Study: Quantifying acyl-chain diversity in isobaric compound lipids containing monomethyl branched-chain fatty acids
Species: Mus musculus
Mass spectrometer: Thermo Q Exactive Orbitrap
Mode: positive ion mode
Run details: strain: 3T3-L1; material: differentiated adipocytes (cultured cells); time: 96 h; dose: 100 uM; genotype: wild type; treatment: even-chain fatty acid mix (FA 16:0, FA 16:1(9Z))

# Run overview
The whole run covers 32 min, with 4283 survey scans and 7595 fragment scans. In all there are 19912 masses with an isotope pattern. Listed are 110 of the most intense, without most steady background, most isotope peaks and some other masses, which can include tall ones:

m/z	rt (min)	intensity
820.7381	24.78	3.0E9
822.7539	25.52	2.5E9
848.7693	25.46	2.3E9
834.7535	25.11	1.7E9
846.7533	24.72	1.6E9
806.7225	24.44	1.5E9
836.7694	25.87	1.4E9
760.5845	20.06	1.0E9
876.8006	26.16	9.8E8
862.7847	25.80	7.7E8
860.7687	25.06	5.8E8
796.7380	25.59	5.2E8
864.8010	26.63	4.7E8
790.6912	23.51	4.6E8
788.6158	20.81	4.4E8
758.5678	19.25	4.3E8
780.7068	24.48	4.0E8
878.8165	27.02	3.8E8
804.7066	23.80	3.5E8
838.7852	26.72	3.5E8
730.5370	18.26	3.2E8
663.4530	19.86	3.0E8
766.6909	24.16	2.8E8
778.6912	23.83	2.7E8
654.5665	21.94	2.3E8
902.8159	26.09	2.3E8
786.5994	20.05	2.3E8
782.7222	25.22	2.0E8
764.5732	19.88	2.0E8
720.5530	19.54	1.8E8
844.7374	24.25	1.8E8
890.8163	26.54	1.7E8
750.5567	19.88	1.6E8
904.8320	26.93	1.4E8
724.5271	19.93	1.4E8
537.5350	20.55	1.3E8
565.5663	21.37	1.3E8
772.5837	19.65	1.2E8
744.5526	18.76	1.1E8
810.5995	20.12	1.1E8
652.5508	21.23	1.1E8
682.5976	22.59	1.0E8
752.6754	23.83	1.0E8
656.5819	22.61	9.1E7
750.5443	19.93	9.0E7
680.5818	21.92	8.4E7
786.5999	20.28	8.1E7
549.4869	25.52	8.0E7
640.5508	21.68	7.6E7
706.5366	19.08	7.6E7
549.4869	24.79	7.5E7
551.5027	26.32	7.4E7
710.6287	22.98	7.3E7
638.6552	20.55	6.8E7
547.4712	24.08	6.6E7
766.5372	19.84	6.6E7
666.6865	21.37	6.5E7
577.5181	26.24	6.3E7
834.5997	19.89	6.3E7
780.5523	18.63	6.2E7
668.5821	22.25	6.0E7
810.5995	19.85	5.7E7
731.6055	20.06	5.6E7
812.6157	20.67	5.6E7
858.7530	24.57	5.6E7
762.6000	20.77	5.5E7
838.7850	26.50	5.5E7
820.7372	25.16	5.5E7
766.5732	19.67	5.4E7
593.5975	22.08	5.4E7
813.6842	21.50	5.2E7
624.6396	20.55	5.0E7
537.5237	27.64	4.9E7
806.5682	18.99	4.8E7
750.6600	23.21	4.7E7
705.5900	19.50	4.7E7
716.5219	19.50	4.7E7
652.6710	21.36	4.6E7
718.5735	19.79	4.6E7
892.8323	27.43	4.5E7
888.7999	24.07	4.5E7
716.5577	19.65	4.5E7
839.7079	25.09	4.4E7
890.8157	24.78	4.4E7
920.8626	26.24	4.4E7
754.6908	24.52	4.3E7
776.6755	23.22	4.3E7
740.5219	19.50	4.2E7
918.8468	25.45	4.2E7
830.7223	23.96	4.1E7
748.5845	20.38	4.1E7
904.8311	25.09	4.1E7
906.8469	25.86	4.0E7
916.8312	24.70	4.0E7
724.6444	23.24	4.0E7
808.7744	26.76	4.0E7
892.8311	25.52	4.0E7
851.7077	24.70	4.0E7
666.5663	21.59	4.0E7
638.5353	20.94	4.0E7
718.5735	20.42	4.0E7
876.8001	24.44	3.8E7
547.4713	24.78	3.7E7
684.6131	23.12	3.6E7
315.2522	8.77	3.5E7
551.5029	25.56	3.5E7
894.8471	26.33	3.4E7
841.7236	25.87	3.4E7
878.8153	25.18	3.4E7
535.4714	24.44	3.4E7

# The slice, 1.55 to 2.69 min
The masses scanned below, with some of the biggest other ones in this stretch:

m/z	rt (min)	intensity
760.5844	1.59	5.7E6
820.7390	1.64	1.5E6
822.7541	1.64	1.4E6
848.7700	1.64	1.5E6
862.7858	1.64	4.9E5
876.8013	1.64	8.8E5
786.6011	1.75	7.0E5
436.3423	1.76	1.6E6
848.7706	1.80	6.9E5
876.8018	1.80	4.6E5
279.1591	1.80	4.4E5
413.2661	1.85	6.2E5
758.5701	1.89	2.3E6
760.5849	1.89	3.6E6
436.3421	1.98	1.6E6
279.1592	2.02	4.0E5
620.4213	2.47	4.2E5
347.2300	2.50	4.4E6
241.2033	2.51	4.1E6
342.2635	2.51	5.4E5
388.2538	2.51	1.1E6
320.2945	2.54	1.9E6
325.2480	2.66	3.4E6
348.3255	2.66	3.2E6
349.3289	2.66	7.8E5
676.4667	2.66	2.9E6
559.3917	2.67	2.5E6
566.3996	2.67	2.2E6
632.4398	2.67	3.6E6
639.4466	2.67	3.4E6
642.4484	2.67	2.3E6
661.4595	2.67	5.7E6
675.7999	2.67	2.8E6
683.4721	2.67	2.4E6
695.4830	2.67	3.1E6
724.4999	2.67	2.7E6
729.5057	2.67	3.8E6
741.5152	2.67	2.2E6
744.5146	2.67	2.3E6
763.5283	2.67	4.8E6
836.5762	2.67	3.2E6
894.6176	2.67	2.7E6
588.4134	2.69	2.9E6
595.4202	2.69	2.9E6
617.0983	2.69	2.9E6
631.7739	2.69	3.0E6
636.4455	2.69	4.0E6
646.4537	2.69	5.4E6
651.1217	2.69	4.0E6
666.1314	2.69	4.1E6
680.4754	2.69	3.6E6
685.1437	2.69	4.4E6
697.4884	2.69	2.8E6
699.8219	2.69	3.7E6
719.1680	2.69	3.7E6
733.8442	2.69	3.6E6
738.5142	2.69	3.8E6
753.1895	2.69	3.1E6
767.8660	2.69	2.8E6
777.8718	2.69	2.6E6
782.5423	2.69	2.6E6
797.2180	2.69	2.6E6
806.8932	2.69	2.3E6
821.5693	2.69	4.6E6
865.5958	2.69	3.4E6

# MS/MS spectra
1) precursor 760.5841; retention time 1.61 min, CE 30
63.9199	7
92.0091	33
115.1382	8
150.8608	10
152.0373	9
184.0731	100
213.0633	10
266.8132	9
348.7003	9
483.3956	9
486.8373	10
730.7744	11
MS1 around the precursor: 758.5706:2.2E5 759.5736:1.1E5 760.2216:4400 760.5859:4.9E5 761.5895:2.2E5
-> PC 34:1, C42H82NO8P, [M+H]+; phosphatidylcholine by its class-specific fragments.
Peak formulas, by exact mass:
- 184.0731 C5H15NO4P+
- 483.3956 C29H56O3P+

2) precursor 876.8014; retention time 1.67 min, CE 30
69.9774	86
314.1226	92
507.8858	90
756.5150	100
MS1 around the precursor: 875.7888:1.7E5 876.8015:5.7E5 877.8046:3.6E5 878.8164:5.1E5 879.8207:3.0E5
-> Ion formula probably C55H106NO6+. A better scan would help confirm this. Some main peaks are unassigned, so the spectrum may be mixed.

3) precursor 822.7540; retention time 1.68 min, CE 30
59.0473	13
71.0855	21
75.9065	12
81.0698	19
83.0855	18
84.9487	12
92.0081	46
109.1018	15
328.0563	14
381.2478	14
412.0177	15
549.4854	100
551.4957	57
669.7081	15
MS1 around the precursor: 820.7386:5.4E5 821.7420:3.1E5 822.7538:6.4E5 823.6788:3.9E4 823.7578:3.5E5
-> Ion formula probably C51H100NO6+. A better scan would help confirm this.

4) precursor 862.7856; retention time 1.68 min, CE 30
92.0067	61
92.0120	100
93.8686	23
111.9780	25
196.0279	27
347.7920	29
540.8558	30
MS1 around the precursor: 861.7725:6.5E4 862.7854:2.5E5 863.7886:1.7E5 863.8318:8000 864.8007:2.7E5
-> Ion formula probably C54H104NO6+. Some main peaks are unassigned, so the spectrum may be mixed.

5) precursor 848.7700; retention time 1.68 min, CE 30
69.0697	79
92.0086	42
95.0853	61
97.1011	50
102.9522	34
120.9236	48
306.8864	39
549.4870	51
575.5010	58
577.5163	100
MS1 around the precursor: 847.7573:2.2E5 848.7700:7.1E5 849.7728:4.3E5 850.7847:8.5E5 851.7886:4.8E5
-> Lipid: TG 50:2 (C53H98O6, [M+NH4]+). Sum composition; the individual chains are not resolved.
Peak formulas, by exact mass:
- 69.0697 C5H9+
- 95.0853 C7H11+
- 97.1011 C7H13+
- 549.4870 C35H65O4+
- 575.5010 C37H67O4+
- 577.5163 C37H69O4+

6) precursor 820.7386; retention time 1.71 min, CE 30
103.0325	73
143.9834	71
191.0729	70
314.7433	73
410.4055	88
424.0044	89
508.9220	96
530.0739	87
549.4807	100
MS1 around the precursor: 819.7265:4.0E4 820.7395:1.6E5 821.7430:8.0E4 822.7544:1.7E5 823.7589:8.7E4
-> Ion formula probably C51H98NO6+. Some main peaks are unassigned, so the spectrum may be mixed.

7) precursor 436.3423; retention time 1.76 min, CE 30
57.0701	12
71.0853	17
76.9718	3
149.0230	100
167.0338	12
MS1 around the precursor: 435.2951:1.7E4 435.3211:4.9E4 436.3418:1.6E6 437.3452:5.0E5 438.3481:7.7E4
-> Ion C26H46NO4+, likely [M+NH4]+ of C26H42O4; structure open. Likely class: Benzene and substituted derivatives.
Peak formulas, by exact mass:
- 57.0701 C4H9+
- 71.0853 C5H11+
- 149.0230 C8H5O3+
- 167.0338 C8H7O4+
Structure candidates for C26H42O4 [M+NH4]+, most likely first:
- 0.11 Dinonyl phthalate, CCCCCCCCCOC(=O)c1ccccc1C(=O)OCCCCCCCCC
- 0.05 Octyl decyl phthalate, CCCCCCCCCCOC(=O)c1ccccc1C(=O)OCCCCCCCC
- 0.04 1-O-heptyl 2-O-undecyl benzene-1,2-dicarboxylate, CCCCCCCCCCCOC(=O)c1ccccc1C(=O)OCCCCCCC
- 0.03 bis(2-ethylheptyl) benzene-1,2-dicarboxylate, CCCCCC(CC)COC(=O)c1ccccc1C(=O)OCC(CC)CCCCC
- 0.77 something else

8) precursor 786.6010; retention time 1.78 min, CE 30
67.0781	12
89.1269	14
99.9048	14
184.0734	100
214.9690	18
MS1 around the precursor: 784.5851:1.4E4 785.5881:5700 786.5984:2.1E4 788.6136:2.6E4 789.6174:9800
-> Fragments are those of a phosphatidylcholine. Mass fits PC 36:2, C44H84NO8P, as [M+H]+.
Peak formulas, by exact mass:
- 184.0734 C5H15NO4P+

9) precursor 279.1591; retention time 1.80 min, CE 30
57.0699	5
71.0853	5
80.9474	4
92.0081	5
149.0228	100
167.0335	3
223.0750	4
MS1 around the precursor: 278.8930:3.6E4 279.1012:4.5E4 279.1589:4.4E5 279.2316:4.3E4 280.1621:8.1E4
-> Tentatively MEHP, CCCCC(CC)COC(=O)c1ccccc1C(=O)O (C16H22O4, [M+H]+).
Peak formulas, by exact mass:
- 57.0699 C4H9+
- 71.0853 C5H11+
- 149.0228 C8H5O3+
Structure candidates for C16H22O4 [M+H]+, most likely first:
- 0.65 MEHP, CCCCC(CC)COC(=O)c1ccccc1C(=O)O
- 0.04 Octyl hydrogen phthalate, CCCCCCCCOC(=O)c1ccccc1C(=O)O
- 0.31 something else

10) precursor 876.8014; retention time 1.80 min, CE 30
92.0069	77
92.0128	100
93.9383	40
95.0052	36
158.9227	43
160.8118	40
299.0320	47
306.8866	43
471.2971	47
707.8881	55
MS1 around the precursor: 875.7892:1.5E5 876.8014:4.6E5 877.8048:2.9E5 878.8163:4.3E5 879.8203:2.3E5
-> Ion formula probably C55H106NO6+. Some main peaks are unassigned, so the spectrum may be mixed.

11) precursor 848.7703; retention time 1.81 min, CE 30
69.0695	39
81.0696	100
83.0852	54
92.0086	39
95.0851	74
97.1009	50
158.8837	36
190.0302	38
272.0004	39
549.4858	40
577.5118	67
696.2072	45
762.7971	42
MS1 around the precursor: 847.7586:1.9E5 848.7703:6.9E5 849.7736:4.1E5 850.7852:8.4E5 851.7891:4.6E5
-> Ion formula probably C53H102NO6+.
Peak formulas, by exact mass:
- 69.0695 C5H9+
- 81.0696 C6H9+
- 83.0852 C6H11+
- 95.0851 C7H11+
- 97.1009 C7H13+
- 549.4858 C35H65O4+

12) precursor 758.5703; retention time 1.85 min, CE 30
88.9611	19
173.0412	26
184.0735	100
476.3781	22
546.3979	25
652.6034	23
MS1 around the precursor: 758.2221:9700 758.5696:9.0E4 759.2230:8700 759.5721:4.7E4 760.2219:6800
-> [M+H]+ of PC 34:2, C42H80NO8P (rule-based lipid annotation). Only the total of carbons and double bonds is known.
Peak formulas, by exact mass:
- 184.0735 C5H15NO4P+

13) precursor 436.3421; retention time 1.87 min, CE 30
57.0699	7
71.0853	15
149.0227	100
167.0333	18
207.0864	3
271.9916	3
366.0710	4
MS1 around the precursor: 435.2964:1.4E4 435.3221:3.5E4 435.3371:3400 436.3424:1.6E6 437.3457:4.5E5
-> Ion C26H46NO4+, likely [M+NH4]+ of C26H42O4; structure open. Likely class: Benzene and substituted derivatives.
Peak formulas, by exact mass:
- 57.0699 C4H9+
- 71.0853 C5H11+
- 149.0227 C8H5O3+
- 167.0333 C8H7O4+
Structure candidates for C26H42O4 [M+NH4]+, most likely first:
- 0.11 Dinonyl phthalate, CCCCCCCCCOC(=O)c1ccccc1C(=O)OCCCCCCCCC
- 0.05 Octyl decyl phthalate, CCCCCCCCCCOC(=O)c1ccccc1C(=O)OCCCCCCCC
- 0.04 1-O-heptyl 2-O-undecyl benzene-1,2-dicarboxylate, CCCCCCCCCCCOC(=O)c1ccccc1C(=O)OCCCCCCC
- 0.03 bis(2-ethylheptyl) benzene-1,2-dicarboxylate, CCCCCC(CC)COC(=O)c1ccccc1C(=O)OCC(CC)CCCCC
- 0.77 something else

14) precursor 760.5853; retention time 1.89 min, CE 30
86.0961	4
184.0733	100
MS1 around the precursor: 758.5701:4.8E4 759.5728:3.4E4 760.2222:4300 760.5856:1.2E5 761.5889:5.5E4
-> Lipid: PC 34:1 (C42H82NO8P, [M+H]+).
Peak formulas, by exact mass:
- 86.0961 C5H12N+
- 184.0733 C5H15NO4P+

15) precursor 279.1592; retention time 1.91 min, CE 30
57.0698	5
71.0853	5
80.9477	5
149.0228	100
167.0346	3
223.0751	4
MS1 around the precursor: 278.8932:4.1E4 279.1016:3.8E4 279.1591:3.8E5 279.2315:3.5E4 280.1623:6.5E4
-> Tentatively MEHP, CCCCC(CC)COC(=O)c1ccccc1C(=O)O (C16H22O4, [M+H]+).
Peak formulas, by exact mass:
- 57.0698 C4H9+
- 71.0853 C5H11+
- 149.0228 C8H5O3+
Structure candidates for C16H22O4 [M+H]+, most likely first:
- 0.65 MEHP, CCCCC(CC)COC(=O)c1ccccc1C(=O)O
- 0.04 Octyl hydrogen phthalate, CCCCCCCCOC(=O)c1ccccc1C(=O)O
- 0.31 something else

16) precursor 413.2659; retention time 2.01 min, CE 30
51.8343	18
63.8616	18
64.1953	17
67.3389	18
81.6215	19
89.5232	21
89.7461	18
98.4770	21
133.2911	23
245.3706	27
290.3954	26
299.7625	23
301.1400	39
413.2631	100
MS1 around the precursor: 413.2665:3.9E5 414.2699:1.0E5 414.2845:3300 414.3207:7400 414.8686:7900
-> The ion is C24H38NaO4+. A better scan would help confirm this. Some main peaks are unassigned, so the spectrum may be mixed.

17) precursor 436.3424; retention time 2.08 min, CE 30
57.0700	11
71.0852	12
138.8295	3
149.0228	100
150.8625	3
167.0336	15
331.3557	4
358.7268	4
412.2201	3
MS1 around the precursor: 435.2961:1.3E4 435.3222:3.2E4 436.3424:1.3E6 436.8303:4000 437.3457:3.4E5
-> Ion C26H46NO4+, likely [M+NH4]+ of C26H42O4; structure open. Likely class: Benzene and substituted derivatives.
Peak formulas, by exact mass:
- 57.0700 C4H9+
- 71.0852 C5H11+
- 149.0228 C8H5O3+
- 167.0336 C8H7O4+
Structure candidates for C26H42O4 [M+NH4]+, most likely first:
- 0.11 Dinonyl phthalate, CCCCCCCCCOC(=O)c1ccccc1C(=O)OCCCCCCCCC
- 0.05 Octyl decyl phthalate, CCCCCCCCCCOC(=O)c1ccccc1C(=O)OCCCCCCCC
- 0.04 1-O-heptyl 2-O-undecyl benzene-1,2-dicarboxylate, CCCCCCCCCCCOC(=O)c1ccccc1C(=O)OCCCCCCC
- 0.03 bis(2-ethylheptyl) benzene-1,2-dicarboxylate, CCCCCC(CC)COC(=O)c1ccccc1C(=O)OCC(CC)CCCCC
- 0.77 something else

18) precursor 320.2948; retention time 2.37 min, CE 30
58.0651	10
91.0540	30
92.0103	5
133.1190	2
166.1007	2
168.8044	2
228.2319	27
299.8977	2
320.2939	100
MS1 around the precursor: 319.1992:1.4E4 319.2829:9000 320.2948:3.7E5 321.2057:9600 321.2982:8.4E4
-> Ion C21H38NO+, likely [M]+ of C21H38NO; structure open. Likely class: Benzene and substituted derivatives.
Peak formulas, by exact mass:
- 58.0651 C3H8N+
- 91.0540 C7H7+
- 228.2319 C14H30NO+ loss of C7H8
- 320.2939 C21H38NO+ precursor
Structure candidates for C21H38NO [M]+, most likely first:
- 0.48 benzyl-(12-hydroxydodecyl)-dimethylazanium, C[N+](C)(CCCCCCCCCCCCO)Cc1ccccc1
- 0.12 benzyl-(2-hydroxydodecyl)-dimethylazanium, CCCCCCCCCCC(O)C[N+](C)(C)Cc1ccccc1
- 0.10 benzyl-(11-hydroxydodecyl)-dimethylazanium, CC(O)CCCCCCCCCC[N+](C)(C)Cc1ccccc1
- 0.30 something else

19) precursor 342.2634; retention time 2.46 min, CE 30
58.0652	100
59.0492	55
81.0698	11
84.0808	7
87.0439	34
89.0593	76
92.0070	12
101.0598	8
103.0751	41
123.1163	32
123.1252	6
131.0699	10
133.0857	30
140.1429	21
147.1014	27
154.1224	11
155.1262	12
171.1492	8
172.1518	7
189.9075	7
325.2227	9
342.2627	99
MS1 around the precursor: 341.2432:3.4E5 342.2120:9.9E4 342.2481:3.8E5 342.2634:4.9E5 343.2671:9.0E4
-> Ion formula probably C19H36NO4+. The spectrum may be mixed.
Peak formulas, by exact mass:
- 58.0652 C3H8N+
- 59.0492 C3H7O+
- 81.0698 C6H9+
- 84.0808 C5H10N+
- 87.0439 C4H7O2+
- 101.0598 C5H9O2+
- 103.0751 C5H11O2+
- 123.1163 C9H15+
- 131.0699 C6H11O3+
- 140.1429 C9H18N+
- 147.1014 C7H15O3+
- 154.1224 C9H16NO+
- 342.2627 C19H36NO4+ precursor

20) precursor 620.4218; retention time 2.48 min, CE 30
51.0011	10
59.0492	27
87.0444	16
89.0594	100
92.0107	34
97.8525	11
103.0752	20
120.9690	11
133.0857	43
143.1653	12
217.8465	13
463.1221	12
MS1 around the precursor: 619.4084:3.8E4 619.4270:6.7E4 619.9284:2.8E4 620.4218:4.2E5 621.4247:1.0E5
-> Ion formula probably C28H62NO13+. This spectrum alone may not be enough to confirm it.
Peak formulas, by exact mass:
- 59.0492 C3H7O+
- 87.0444 C4H7O2+
- 89.0594 C4H9O2+
- 103.0752 C5H11O2+
- 133.0857 C6H13O3+

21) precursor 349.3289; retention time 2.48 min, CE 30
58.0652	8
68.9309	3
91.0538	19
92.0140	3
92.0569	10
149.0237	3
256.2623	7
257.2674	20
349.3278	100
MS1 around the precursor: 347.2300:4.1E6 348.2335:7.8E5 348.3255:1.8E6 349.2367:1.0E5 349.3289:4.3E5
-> The ion is C23H42NO+. The selected precursor is its M+1 isotope peak.

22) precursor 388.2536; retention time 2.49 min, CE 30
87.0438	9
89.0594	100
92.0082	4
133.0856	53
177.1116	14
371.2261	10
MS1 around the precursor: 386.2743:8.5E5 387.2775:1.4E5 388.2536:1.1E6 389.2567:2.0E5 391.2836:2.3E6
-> Likely Octaethylene glycol, OCCOCCOCCOCCOCCOCCOCCOCCO (C16H34O9, [M+NH4]+). Likely class: Organooxygen compounds.
Peak formulas, by exact mass:
- 87.0438 C4H7O2+
- 89.0594 C4H9O2+ from *CCOCCO
- 133.0856 C6H13O3+ from *CCOCCOCCO
- 177.1116 C8H17O4+ from *CCOCCOCCOCCO
- 371.2261 C16H35O9+ loss of NH3
Structure candidates for C16H34O9 [M+NH4]+, most likely first:
- 0.90 Octaethylene glycol, OCCOCCOCCOCCOCCOCCOCCOCCO
- 0.10 something else

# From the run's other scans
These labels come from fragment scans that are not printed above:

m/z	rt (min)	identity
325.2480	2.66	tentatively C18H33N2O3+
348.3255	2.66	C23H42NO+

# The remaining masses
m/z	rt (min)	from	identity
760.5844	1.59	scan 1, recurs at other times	PC 34:1, C42H82NO8P [M+H]+ (perhaps background, or a peak's tail)
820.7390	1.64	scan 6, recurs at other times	tentatively C51H98NO6+ (the spectrum may be mixed) (perhaps background, or a peak's tail)
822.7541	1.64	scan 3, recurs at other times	tentatively C51H100NO6+ (perhaps background, or a peak's tail)
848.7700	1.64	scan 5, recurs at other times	TG 50:2, C53H98O6 [M+NH4]+ (perhaps background, or a peak's tail)
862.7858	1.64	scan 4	tentatively C54H104NO6+ (the spectrum may be mixed)
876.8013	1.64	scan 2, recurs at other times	tentatively C55H106NO6+ (the spectrum may be mixed) (perhaps background, or a peak's tail)
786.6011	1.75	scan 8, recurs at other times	PC 36:2, C44H84NO8P [M+H]+ (perhaps background, or a peak's tail)
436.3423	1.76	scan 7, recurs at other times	probably C26H42O4 [M+NH4]+ (perhaps background, or a peak's tail)
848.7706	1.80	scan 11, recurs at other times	tentatively C53H102NO6+ (perhaps background, or a peak's tail)
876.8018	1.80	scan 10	tentatively C55H106NO6+ (the spectrum may be mixed)
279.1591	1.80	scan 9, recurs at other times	tentatively MEHP, C16H22O4 [M+H]+, usually a lab contaminant (perhaps background, or a peak's tail)
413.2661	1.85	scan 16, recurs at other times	probably C24H38NaO4+ (the spectrum may be mixed) (perhaps background, or a peak's tail)
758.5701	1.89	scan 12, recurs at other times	PC 34:2, C42H80NO8P [M+H]+ (perhaps background, or a peak's tail)
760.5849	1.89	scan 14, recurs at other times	PC 34:1, C42H82NO8P [M+H]+ (perhaps background, or a peak's tail)
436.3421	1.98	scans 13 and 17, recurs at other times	probably C26H42O4 [M+NH4]+ (perhaps background, or a peak's tail)
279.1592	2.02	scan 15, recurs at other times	tentatively MEHP, C16H22O4 [M+H]+, usually a lab contaminant (perhaps background, or a peak's tail)
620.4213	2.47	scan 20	tentatively C28H62NO13+
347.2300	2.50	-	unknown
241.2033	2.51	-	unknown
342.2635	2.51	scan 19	tentatively C19H36NO4+ (the spectrum may be mixed)
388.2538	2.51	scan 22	likely Octaethylene glycol, C16H34O9 [M+NH4]+, usually a lab contaminant
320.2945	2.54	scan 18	probably C21H38NO [M]+
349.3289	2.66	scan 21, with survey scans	probably an isotope peak of 348.3255
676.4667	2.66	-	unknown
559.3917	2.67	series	likely an ethoxylated polymer, one of a series with steps of C2H4O
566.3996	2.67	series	likely an ethoxylated polymer, one of a series with steps of C2H4O
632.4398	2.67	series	likely an ethoxylated polymer, one of a series with steps of C2H4O
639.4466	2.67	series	likely an ethoxylated polymer, one of a series with steps of C2H4O
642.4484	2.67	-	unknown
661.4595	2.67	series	likely an ethoxylated polymer, one of a series with steps of C2H4O
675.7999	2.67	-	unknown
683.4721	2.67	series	likely an ethoxylated polymer, one of a series with steps of C2H4O
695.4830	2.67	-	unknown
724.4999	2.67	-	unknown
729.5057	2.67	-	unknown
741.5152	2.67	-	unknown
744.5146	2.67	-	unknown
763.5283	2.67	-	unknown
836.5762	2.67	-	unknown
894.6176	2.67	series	likely an ethoxylated polymer, one of a series with steps of C2H4O
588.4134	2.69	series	likely an ethoxylated polymer, one of a series with steps of C2H4O
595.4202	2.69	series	likely an ethoxylated polymer, one of a series with steps of C2H4O
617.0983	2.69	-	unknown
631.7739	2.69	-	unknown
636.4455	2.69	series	likely an ethoxylated polymer, one of a series with steps of C2H4O
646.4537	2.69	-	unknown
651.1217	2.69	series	likely an ethoxylated polymer, one of a series with steps of C2H4O
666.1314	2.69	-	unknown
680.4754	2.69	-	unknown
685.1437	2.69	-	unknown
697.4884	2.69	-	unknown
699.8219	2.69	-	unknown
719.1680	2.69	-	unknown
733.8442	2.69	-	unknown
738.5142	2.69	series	likely an ethoxylated polymer, one of a series with steps of C2H4O
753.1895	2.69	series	likely an ethoxylated polymer, one of a series with steps of C2H4O
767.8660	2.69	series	likely an ethoxylated polymer, one of a series with steps of C2H4O
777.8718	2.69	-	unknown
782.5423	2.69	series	likely an ethoxylated polymer, one of a series with steps of C2H4O
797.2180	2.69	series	likely an ethoxylated polymer, one of a series with steps of C2H4O
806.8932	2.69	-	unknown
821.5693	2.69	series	likely an ethoxylated polymer, one of a series with steps of C2H4O
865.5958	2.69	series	likely an ethoxylated polymer, one of a series with steps of C2H4O